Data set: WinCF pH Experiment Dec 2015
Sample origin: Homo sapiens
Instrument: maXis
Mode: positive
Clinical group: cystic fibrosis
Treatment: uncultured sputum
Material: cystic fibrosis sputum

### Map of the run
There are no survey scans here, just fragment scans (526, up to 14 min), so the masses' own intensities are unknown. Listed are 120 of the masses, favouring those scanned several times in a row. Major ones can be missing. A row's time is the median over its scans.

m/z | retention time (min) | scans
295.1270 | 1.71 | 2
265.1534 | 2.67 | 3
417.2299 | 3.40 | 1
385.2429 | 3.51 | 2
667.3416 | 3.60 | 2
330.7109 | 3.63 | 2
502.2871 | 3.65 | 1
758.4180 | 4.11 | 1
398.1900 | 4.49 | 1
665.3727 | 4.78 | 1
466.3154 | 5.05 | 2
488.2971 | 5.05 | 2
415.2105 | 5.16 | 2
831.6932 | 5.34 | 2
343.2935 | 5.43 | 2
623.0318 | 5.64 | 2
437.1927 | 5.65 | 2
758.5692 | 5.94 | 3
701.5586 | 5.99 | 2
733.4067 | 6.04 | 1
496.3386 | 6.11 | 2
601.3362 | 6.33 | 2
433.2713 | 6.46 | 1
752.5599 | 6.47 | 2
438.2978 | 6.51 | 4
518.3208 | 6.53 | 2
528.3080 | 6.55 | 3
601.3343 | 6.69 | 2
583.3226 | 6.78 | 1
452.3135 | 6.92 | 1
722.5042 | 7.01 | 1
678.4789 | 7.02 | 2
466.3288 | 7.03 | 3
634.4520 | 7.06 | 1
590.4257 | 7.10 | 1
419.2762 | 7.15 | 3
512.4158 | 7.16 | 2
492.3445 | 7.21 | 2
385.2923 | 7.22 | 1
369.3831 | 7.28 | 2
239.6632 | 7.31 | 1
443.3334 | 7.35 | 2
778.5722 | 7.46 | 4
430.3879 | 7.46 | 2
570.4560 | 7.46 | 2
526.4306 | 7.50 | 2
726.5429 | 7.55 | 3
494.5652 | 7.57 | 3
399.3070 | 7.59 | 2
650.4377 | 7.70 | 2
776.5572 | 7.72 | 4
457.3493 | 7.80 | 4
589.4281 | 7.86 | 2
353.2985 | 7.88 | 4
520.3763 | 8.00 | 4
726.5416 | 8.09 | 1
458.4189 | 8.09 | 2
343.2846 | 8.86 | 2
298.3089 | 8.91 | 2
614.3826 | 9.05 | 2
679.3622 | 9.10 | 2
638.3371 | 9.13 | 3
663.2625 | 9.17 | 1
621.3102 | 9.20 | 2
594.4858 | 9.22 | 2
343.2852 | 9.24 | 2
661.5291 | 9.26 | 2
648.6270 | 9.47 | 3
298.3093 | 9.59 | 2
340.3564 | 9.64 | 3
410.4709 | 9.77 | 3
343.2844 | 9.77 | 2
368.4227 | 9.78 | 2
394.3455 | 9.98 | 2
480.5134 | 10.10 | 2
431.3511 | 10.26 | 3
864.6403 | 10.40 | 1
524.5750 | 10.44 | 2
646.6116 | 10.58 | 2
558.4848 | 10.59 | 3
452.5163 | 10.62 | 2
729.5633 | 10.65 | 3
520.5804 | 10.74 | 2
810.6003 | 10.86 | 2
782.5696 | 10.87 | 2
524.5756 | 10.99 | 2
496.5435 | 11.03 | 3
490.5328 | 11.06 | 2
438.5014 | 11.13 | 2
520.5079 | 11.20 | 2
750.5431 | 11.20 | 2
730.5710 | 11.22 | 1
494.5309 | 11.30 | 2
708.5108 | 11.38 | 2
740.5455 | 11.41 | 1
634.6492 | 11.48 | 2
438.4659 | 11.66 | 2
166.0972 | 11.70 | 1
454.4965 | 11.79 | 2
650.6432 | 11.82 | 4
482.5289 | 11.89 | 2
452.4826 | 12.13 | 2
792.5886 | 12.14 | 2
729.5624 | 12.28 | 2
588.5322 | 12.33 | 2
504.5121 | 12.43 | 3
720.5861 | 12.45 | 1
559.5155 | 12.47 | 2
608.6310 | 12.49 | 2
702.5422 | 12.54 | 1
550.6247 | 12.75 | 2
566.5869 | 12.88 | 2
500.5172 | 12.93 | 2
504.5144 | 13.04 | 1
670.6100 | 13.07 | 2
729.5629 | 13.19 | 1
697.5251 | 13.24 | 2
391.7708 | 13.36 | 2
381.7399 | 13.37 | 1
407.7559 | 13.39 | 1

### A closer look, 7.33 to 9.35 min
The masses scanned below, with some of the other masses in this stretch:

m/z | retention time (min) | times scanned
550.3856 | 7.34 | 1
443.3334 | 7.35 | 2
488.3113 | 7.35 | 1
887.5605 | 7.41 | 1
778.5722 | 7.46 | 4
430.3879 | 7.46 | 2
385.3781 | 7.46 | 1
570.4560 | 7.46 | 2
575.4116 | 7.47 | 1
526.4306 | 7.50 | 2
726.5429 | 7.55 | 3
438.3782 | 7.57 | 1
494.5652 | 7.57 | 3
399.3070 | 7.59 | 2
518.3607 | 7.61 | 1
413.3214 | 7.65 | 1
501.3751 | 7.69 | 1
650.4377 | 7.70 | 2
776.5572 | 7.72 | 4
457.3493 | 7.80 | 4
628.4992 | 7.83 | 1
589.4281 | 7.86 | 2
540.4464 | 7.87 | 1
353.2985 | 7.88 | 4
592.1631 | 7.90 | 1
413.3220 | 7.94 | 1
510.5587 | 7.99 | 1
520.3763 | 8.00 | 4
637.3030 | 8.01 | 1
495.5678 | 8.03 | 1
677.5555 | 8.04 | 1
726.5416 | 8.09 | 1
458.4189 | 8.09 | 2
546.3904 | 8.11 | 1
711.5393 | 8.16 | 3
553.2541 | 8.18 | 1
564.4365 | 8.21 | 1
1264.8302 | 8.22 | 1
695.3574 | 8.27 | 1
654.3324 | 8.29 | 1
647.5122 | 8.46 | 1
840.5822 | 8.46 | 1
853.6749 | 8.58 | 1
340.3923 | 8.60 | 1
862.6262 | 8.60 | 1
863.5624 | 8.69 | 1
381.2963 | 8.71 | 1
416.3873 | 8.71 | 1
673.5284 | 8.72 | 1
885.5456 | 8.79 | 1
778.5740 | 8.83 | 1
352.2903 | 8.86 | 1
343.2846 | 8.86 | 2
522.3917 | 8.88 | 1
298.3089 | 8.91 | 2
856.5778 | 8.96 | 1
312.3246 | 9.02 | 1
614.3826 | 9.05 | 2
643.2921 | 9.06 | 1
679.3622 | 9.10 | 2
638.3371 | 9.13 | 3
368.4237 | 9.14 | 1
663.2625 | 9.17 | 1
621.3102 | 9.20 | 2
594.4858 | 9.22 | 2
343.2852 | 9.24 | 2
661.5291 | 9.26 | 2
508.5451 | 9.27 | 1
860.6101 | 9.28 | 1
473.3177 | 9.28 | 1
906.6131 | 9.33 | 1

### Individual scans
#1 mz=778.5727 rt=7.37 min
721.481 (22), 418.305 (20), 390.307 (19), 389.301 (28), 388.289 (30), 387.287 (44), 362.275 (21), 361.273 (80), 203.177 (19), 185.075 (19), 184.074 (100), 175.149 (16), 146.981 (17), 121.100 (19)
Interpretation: Tentative composition C45H81NO7P+. Estimated probability 0.68.
Assigned peaks:
121.100 C9H13+
203.177 C15H23+
361.273 C23H37O3+
387.287 C25H39O3+
389.301 C25H41O3+
418.305 C22H45NO4P+

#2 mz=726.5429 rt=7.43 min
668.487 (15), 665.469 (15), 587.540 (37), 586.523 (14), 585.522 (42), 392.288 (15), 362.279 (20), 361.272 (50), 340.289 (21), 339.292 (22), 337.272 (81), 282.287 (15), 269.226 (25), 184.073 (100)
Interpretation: Tentative composition C41H77NO7P+. A better scan would help confirm this. Estimated probability 0.74.
Assigned peaks:
269.226 C20H29+
337.272 C21H37O3+
339.292 C24H37N+•
361.272 C23H37O3+
362.279 C19H41NO3P+
392.288 C20H43NO4P+
585.522 C39H69O3+ (C2H8NO4P lost)
587.540 C39H71O3+ (C2H6NO4P lost)

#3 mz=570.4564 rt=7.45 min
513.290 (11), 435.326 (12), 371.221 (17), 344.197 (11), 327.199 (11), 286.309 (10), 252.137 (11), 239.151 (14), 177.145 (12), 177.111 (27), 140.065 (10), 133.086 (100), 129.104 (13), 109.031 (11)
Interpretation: Tentative composition C29H64NO9+. Estimated probability 0.57.
Assigned peaks:
133.086 C6H13O3+
177.111 C8H17O4+
239.151 C13H21NO3+•
286.309 C18H40NO+
327.199 C14H31O8+
Chance of each structure for C29H60O9 [M+NH4]+:
CCCCCCCCCCCCCOCCOCCOCCOCCOCCOCCOCCOCCO 10%
CC(C)CCCCCCCCCCOCCOCCOCCOCCOCCOCCOCCOCCO 7%
something else 83%

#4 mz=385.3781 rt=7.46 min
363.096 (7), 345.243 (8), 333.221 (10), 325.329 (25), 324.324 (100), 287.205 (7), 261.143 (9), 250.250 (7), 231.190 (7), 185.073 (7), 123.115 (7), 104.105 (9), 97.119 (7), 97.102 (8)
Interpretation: Low-mass fragments fit 97.102 C7H13+. No confident formula. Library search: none.

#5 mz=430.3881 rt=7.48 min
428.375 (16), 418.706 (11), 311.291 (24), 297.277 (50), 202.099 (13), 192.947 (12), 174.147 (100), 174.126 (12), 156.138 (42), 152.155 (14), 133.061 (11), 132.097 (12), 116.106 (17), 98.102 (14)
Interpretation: Tentative composition C25H52NO4+. A better scan would help confirm this.

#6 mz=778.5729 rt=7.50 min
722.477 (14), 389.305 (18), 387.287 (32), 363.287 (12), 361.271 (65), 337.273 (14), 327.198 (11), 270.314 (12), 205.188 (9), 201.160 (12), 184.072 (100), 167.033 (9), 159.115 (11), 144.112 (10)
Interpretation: Tentative composition C45H81NO7P+. Estimated probability 0.74.
Assigned peaks:
167.033 C8H7O4+
270.314 C18H40N+
327.198 C24H25N+•
337.273 C21H37O3+
361.271 C23H37O3+
363.287 C23H39O3+
387.287 C25H39O3+
389.305 C25H41O3+

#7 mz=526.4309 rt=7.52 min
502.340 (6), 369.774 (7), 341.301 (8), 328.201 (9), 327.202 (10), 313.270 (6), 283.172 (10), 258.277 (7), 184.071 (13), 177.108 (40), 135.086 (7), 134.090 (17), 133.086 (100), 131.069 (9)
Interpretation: C27H60NO8+; most likely C27H56O8 as [M+NH4]+. No structure assigned. A better scan would help confirm this. Estimated probability 0.89.
Assigned peaks:
131.069 C6H11O3+
258.277 C16H36NO+
283.172 C12H27O7+
327.202 C14H31O8+ (C13H29N lost)
Chance of each structure for C27H56O8 [M+NH4]+:
CCCCCCCCCCCCCOCCOCCOCCOCCOCCOCCOCCO 14%
CCCCCCCCCCCC(C)OCCOCCOCCOCCOCCOCCOCCO (in silico) 8%
something else 78%

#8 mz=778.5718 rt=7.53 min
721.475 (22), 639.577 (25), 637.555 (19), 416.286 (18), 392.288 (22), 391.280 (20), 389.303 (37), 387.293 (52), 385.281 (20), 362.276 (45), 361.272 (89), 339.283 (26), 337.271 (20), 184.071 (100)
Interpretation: Tentative composition C45H81NO7P+. Estimated probability 0.74. Class: Glycerophospholipids.
Assigned peaks:
337.271 C21H37O3+
361.272 C23H37O3+
387.293 C28H37N+•
389.303 C25H41O3+
392.288 C24H40O4+•
637.555 C43H73O3+ (C2H8NO4P lost)

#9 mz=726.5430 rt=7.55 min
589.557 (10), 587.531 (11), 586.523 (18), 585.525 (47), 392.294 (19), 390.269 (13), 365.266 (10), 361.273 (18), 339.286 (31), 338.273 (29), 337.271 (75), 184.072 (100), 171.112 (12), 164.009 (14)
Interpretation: Tentative composition C41H77NO7P+. A better scan would help confirm this. Estimated probability 0.78.
Assigned peaks:
164.009 C4H7NO4P+
337.271 C21H37O3+
339.286 C21H39O3+
361.273 C23H37O3+
365.266 C22H37O4+
392.294 C27H38NO+
585.525 C39H69O3+ (C2H8NO4P lost)
589.557 C39H73O3+ (C2H4NO4P lost)

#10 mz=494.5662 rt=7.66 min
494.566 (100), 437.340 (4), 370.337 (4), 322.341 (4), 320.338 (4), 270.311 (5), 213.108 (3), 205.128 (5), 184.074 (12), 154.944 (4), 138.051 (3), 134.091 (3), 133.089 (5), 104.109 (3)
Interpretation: No confident formula. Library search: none.

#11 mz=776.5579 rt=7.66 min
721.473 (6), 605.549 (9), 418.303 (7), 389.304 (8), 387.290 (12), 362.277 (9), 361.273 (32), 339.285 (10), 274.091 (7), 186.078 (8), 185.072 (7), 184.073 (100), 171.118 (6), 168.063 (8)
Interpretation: Tentative composition C45H79NO7P+. A better scan would help confirm this. Estimated probability 0.68.
Assigned peaks:
361.273 C23H37O3+
387.290 C25H39O3+
389.304 C25H41O3+
605.549 C39H73O4+ (C6H6NO3P lost)

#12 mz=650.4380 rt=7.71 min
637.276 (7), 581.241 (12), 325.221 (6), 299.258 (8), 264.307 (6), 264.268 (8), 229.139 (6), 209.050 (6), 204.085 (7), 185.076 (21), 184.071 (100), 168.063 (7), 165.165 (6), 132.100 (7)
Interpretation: Tentative composition C33H65NO9P+. Estimated probability 0.64.
Assigned peaks:
204.085 C8H14NO5+
264.268 C18H34N+
299.258 C18H35O3+

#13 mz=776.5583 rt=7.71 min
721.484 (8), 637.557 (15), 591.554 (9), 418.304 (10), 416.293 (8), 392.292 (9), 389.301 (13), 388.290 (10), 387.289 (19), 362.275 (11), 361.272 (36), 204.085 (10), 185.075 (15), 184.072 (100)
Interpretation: Tentative composition C45H79NO7P+.
Assigned peaks:
361.272 C23H37O3+
387.289 C25H39O3+
389.301 C25H41O3+
418.304 C22H45NO4P+
637.557 C43H73O3+ (C2H6NO4P lost)

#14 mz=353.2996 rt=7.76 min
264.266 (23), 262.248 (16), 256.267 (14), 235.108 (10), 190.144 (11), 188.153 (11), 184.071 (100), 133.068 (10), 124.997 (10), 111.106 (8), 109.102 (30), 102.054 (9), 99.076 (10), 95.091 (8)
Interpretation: Low-mass fragments fit 102.054 C4H8NO2+. No confident formula. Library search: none.

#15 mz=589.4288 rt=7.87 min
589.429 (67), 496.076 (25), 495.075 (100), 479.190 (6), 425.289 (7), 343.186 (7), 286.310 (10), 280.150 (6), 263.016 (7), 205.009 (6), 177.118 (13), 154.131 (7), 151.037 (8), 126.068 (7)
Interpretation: No confident formula. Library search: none.

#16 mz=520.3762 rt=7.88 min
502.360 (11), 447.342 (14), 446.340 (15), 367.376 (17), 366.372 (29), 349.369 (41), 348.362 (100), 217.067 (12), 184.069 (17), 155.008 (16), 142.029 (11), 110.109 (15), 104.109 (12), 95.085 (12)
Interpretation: Low-mass fragments fit 95.085 C7H11+. No confident formula. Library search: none.

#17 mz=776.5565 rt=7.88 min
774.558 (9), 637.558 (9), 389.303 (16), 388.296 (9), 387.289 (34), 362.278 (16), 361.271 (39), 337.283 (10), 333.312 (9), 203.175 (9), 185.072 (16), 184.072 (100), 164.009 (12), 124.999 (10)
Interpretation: Tentative composition C45H79NO7P+. Estimated probability 0.74.
Assigned peaks:
124.999 C2H6O4P+
333.312 C23H41O+
361.271 C23H37O3+
362.278 C19H41NO3P+
387.289 C25H39O3+
389.303 C25H41O3+

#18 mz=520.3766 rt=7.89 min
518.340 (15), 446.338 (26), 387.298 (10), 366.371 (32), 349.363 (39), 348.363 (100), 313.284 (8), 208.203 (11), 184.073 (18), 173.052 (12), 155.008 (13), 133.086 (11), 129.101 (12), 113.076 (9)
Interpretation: Low-mass fragments fit 133.086 C6H13O3+. No confident formula. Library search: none.

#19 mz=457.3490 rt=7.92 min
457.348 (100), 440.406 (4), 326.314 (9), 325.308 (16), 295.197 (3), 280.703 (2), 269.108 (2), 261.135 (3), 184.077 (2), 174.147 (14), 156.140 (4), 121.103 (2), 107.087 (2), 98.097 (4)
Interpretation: Losses from the precursor: C5H8O4 to 325.308. Low-mass fragments fit 98.097 C6H12N+. No confident formula. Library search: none.

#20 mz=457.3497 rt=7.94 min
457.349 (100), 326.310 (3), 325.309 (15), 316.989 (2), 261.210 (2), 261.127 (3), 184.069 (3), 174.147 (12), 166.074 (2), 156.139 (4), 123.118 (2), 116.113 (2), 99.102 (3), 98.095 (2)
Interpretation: Losses from the precursor: C5H8O4 to 325.309. Low-mass fragments fit 98.095 C6H12N+. No confident formula. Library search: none.

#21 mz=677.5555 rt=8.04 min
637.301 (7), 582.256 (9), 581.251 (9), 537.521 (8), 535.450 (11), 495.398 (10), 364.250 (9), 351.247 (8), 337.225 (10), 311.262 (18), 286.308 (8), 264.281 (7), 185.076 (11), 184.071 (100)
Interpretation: Fragments are those of a sphingomyelin. Mass fits SM 32:0;O2, C37H77N2O6P, as [M+H]+.
Assigned peaks:
286.308 C18H40NO+
535.450 C30H64O5P+ (C7H14N2O lost)
537.521 C35H69O3+ (C2H9N2O3P lost)

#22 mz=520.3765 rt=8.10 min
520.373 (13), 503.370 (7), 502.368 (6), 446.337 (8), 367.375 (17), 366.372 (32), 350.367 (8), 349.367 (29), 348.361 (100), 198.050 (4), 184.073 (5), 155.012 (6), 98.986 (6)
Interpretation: Likely the lipid LPE O-22:2 (C27H54NO6P, [M+H]+). Estimated probability 0.85.
Assigned peaks:
348.361 C24H46N+ (C3H9O6P lost)
366.372 C24H48NO+ (C3H7O5P lost)
446.337 C24H49NO4P+ (C3H6O2 lost)
520.373 precursor

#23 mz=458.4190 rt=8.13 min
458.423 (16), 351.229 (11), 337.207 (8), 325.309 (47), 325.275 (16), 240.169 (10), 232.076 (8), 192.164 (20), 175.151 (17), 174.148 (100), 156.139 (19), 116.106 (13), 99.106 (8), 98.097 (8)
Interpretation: Tentative composition C27H56NO4+. Estimated probability 0.57.
Assigned peaks:
98.097 C6H12N+
116.106 C6H14NO+
156.139 C9H18NO+
174.148 C9H20NO2+
325.309 C21H41O2+ (C6H15NO2 lost)
458.423 precursor

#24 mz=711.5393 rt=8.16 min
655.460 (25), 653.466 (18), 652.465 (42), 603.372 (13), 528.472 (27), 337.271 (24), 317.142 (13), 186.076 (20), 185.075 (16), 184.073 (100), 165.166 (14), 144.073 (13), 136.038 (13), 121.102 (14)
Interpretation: A weak lead: SM 35:4;O2, C40H75N2O6P, [M+H]+.

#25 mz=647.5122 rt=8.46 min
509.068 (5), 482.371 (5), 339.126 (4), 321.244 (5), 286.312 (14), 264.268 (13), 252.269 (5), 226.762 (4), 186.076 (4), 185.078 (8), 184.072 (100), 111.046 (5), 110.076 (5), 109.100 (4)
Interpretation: [M+H]+ of SM 30:1;O2, C35H71N2O6P (rule-based lipid annotation).
Assigned peaks:
109.100 C8H13+
252.269 C17H34N+
264.268 C18H34N+

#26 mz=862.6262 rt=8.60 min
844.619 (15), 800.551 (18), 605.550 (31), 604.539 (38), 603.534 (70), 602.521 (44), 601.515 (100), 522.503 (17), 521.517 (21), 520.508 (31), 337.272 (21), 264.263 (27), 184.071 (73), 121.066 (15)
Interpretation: PC 42:6, C50H88NO8P, [M+H]+; phosphatidylcholine by its class-specific fragments.
Assigned peaks:
337.272 C21H37O3+
520.508 C34H66NO2+
522.503 C37H64N+
601.515 C39H69O4+
603.534 C39H71O4+
605.550 C39H73O4+
800.551 C47H79NO7P+
844.619 C50H87NO7P+ (H2O lost)

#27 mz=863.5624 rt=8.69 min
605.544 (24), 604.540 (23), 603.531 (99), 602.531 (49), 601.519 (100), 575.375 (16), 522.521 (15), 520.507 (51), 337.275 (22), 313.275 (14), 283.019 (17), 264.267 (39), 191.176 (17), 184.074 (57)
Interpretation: No confident formula. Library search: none.

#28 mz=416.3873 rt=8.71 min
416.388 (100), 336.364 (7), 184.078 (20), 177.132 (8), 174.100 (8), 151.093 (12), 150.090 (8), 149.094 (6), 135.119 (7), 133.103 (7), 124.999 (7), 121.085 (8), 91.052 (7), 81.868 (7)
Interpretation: Low-mass fragments fit 121.085 C5H13O3+. No confident formula. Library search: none.

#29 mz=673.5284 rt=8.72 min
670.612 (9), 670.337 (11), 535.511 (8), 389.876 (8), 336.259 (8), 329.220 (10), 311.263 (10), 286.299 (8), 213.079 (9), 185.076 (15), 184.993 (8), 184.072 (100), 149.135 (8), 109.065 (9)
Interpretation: A weak lead: SM 32:2;O2, C37H73N2O6P, [M+H]+. A better scan would help confirm this. Estimated probability 0.65.
Assigned peaks:
109.065 C7H9O+

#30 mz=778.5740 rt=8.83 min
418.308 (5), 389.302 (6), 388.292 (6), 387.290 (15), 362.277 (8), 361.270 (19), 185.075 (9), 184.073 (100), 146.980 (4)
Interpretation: C45H81NO7P+; most likely C45H80NO7P as [M+H]+. No structure assigned. Estimated probability 0.93.
Assigned peaks:
387.290 C25H39O3+
389.302 C25H41O3+

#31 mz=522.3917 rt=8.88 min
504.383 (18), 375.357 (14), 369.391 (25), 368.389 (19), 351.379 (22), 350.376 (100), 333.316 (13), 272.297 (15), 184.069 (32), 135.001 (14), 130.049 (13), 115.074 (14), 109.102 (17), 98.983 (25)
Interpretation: Losses from the precursor: H2O to 504.383. Low-mass fragments fit 130.049 C5H8NO3+. No confident formula. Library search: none.

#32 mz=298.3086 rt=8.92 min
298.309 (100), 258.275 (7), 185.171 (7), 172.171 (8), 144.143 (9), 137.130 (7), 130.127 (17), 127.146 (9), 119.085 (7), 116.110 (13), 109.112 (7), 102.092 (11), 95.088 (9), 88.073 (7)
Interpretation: C19H40NO+; most likely C19H39NO as [M+H]+. No structure assigned.

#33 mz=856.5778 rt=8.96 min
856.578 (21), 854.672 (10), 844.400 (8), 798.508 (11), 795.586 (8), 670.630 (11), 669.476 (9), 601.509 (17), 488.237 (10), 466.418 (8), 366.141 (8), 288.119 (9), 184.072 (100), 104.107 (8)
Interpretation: PC 42:9, C50H82NO8P, [M+H]+; phosphatidylcholine by its class-specific fragments.
Assigned peaks:
104.107 C5H14NO+
288.119 C9H23NO7P+
488.237 C23H39NO8P+
670.630 C48H80N+ (C2H3O8P lost)
798.508 C46H73NO8P+ (C4H10 lost)
856.578 precursor

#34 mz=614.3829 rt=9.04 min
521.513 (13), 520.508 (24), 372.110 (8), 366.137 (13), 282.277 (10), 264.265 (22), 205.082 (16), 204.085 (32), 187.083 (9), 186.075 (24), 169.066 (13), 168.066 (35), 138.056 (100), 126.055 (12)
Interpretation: Low-mass fragments fit 138.056 C7H8NO2+, 126.055 C6H8NO2+. No confident formula. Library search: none.

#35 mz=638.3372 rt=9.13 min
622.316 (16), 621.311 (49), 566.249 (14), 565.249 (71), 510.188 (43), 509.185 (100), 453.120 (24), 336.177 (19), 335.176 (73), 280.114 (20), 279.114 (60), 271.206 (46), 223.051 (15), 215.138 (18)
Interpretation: Tentative composition C33H54NO7P2+. Estimated probability 0.58.
Assigned peaks:
223.051 C11H12O3P+
271.206 C19H27O+
279.114 C15H20O3P+
453.120 C21H27O7P2+ (C12H27N lost)
509.185 C25H35O7P2+ (C8H19N lost)
565.249 C29H43O7P2+ (C4H11N lost)
621.311 C33H51O7P2+ (NH3 lost)
Chance of each structure for C33H50O7P2 [M+NH4]+:
CC(C)(C)c1ccc(OP2OCC3(CO2)COP(=O)(Oc2ccc(C(C)(C)C)cc2C(C)(C)C)OC3)c(C(C)(C)C)c1 12%
something else 88%

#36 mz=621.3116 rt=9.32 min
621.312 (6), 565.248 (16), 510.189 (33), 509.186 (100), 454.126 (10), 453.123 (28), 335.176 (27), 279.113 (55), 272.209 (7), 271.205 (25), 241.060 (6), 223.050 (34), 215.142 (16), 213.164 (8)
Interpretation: C33H51O7P2+; most likely C33H50O7P2 as [M+H]+. No structure assigned. Estimated probability 0.93. Class: Benzene and substituted derivatives.
Assigned peaks:
213.164 C16H21+
215.142 C15H19O+
271.205 C19H27O+
279.113 C15H20O3P+
453.123 C21H27O7P2+ (C12H24 lost)
509.186 C25H35O7P2+ (C8H16 lost)
565.248 C29H43O7P2+ (C4H8 lost)
621.312 precursor

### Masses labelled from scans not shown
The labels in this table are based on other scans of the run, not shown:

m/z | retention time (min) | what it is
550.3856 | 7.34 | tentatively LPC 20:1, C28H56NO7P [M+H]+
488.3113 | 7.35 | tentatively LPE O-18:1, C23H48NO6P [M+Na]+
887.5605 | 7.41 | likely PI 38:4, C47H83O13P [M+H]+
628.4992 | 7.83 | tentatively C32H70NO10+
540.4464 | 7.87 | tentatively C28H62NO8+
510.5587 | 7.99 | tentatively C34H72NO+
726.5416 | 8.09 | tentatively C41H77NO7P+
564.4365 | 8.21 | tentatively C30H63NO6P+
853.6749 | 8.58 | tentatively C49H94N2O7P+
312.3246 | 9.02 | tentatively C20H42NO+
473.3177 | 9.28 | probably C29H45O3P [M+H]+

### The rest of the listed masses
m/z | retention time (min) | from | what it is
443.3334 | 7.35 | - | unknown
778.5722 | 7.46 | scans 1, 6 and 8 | tentatively C45H81NO7P+
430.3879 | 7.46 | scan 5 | tentatively C25H52NO4+
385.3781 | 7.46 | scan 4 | unknown
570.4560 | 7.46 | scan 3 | tentatively C29H64NO9+
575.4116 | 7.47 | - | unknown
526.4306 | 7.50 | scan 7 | probably C27H56O8 [M+NH4]+
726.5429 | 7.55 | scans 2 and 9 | tentatively C41H77NO7P+
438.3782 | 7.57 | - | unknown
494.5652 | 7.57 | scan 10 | unknown
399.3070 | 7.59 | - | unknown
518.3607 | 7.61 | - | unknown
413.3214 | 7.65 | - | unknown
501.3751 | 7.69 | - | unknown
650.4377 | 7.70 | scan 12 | tentatively C33H65NO9P+
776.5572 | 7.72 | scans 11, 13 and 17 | tentatively C45H79NO7P+
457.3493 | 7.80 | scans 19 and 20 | unknown
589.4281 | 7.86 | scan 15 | unknown
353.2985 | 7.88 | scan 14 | unknown
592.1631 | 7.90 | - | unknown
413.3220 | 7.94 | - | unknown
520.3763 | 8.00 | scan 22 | likely LPE O-22:2, C27H54NO6P [M+H]+
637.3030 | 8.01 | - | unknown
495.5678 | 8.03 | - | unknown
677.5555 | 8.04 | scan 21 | SM 32:0;O2, C37H77N2O6P [M+H]+
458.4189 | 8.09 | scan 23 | tentatively C27H56NO4+
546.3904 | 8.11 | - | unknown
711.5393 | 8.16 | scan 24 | tentatively SM 35:4;O2, C40H75N2O6P [M+H]+
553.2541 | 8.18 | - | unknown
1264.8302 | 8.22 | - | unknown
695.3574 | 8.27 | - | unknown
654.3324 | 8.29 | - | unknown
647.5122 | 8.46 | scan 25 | SM 30:1;O2, C35H71N2O6P [M+H]+
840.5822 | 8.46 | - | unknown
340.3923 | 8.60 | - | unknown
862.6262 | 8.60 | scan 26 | PC 42:6, C50H88NO8P [M+H]+
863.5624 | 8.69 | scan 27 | unknown
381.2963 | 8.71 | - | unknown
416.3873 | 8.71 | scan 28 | unknown
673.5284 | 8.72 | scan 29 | tentatively SM 32:2;O2, C37H73N2O6P [M+H]+
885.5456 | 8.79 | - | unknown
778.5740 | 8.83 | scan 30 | probably C45H80NO7P [M+H]+
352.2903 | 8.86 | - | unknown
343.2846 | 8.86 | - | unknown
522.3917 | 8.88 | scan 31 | unknown
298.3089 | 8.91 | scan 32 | probably C19H39NO [M+H]+
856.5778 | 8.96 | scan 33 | PC 42:9, C50H82NO8P [M+H]+
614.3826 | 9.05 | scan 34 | unknown
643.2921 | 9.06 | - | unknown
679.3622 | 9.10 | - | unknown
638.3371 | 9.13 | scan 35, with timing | probably [M+NH4]+ of the molecule that gives 621.3102 (C33H50O7P2)
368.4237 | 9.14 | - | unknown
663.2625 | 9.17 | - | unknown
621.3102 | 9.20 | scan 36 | probably C33H50O7P2 [M+H]+
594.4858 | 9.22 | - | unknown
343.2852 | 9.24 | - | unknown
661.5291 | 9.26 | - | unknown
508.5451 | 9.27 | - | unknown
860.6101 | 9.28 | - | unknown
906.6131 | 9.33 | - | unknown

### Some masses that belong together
- At 9.20 min, 2 masses probably come from one molecule, C33H50O7P2: 621.3102 [M+H]+ and 638.3371 [M+NH4]+.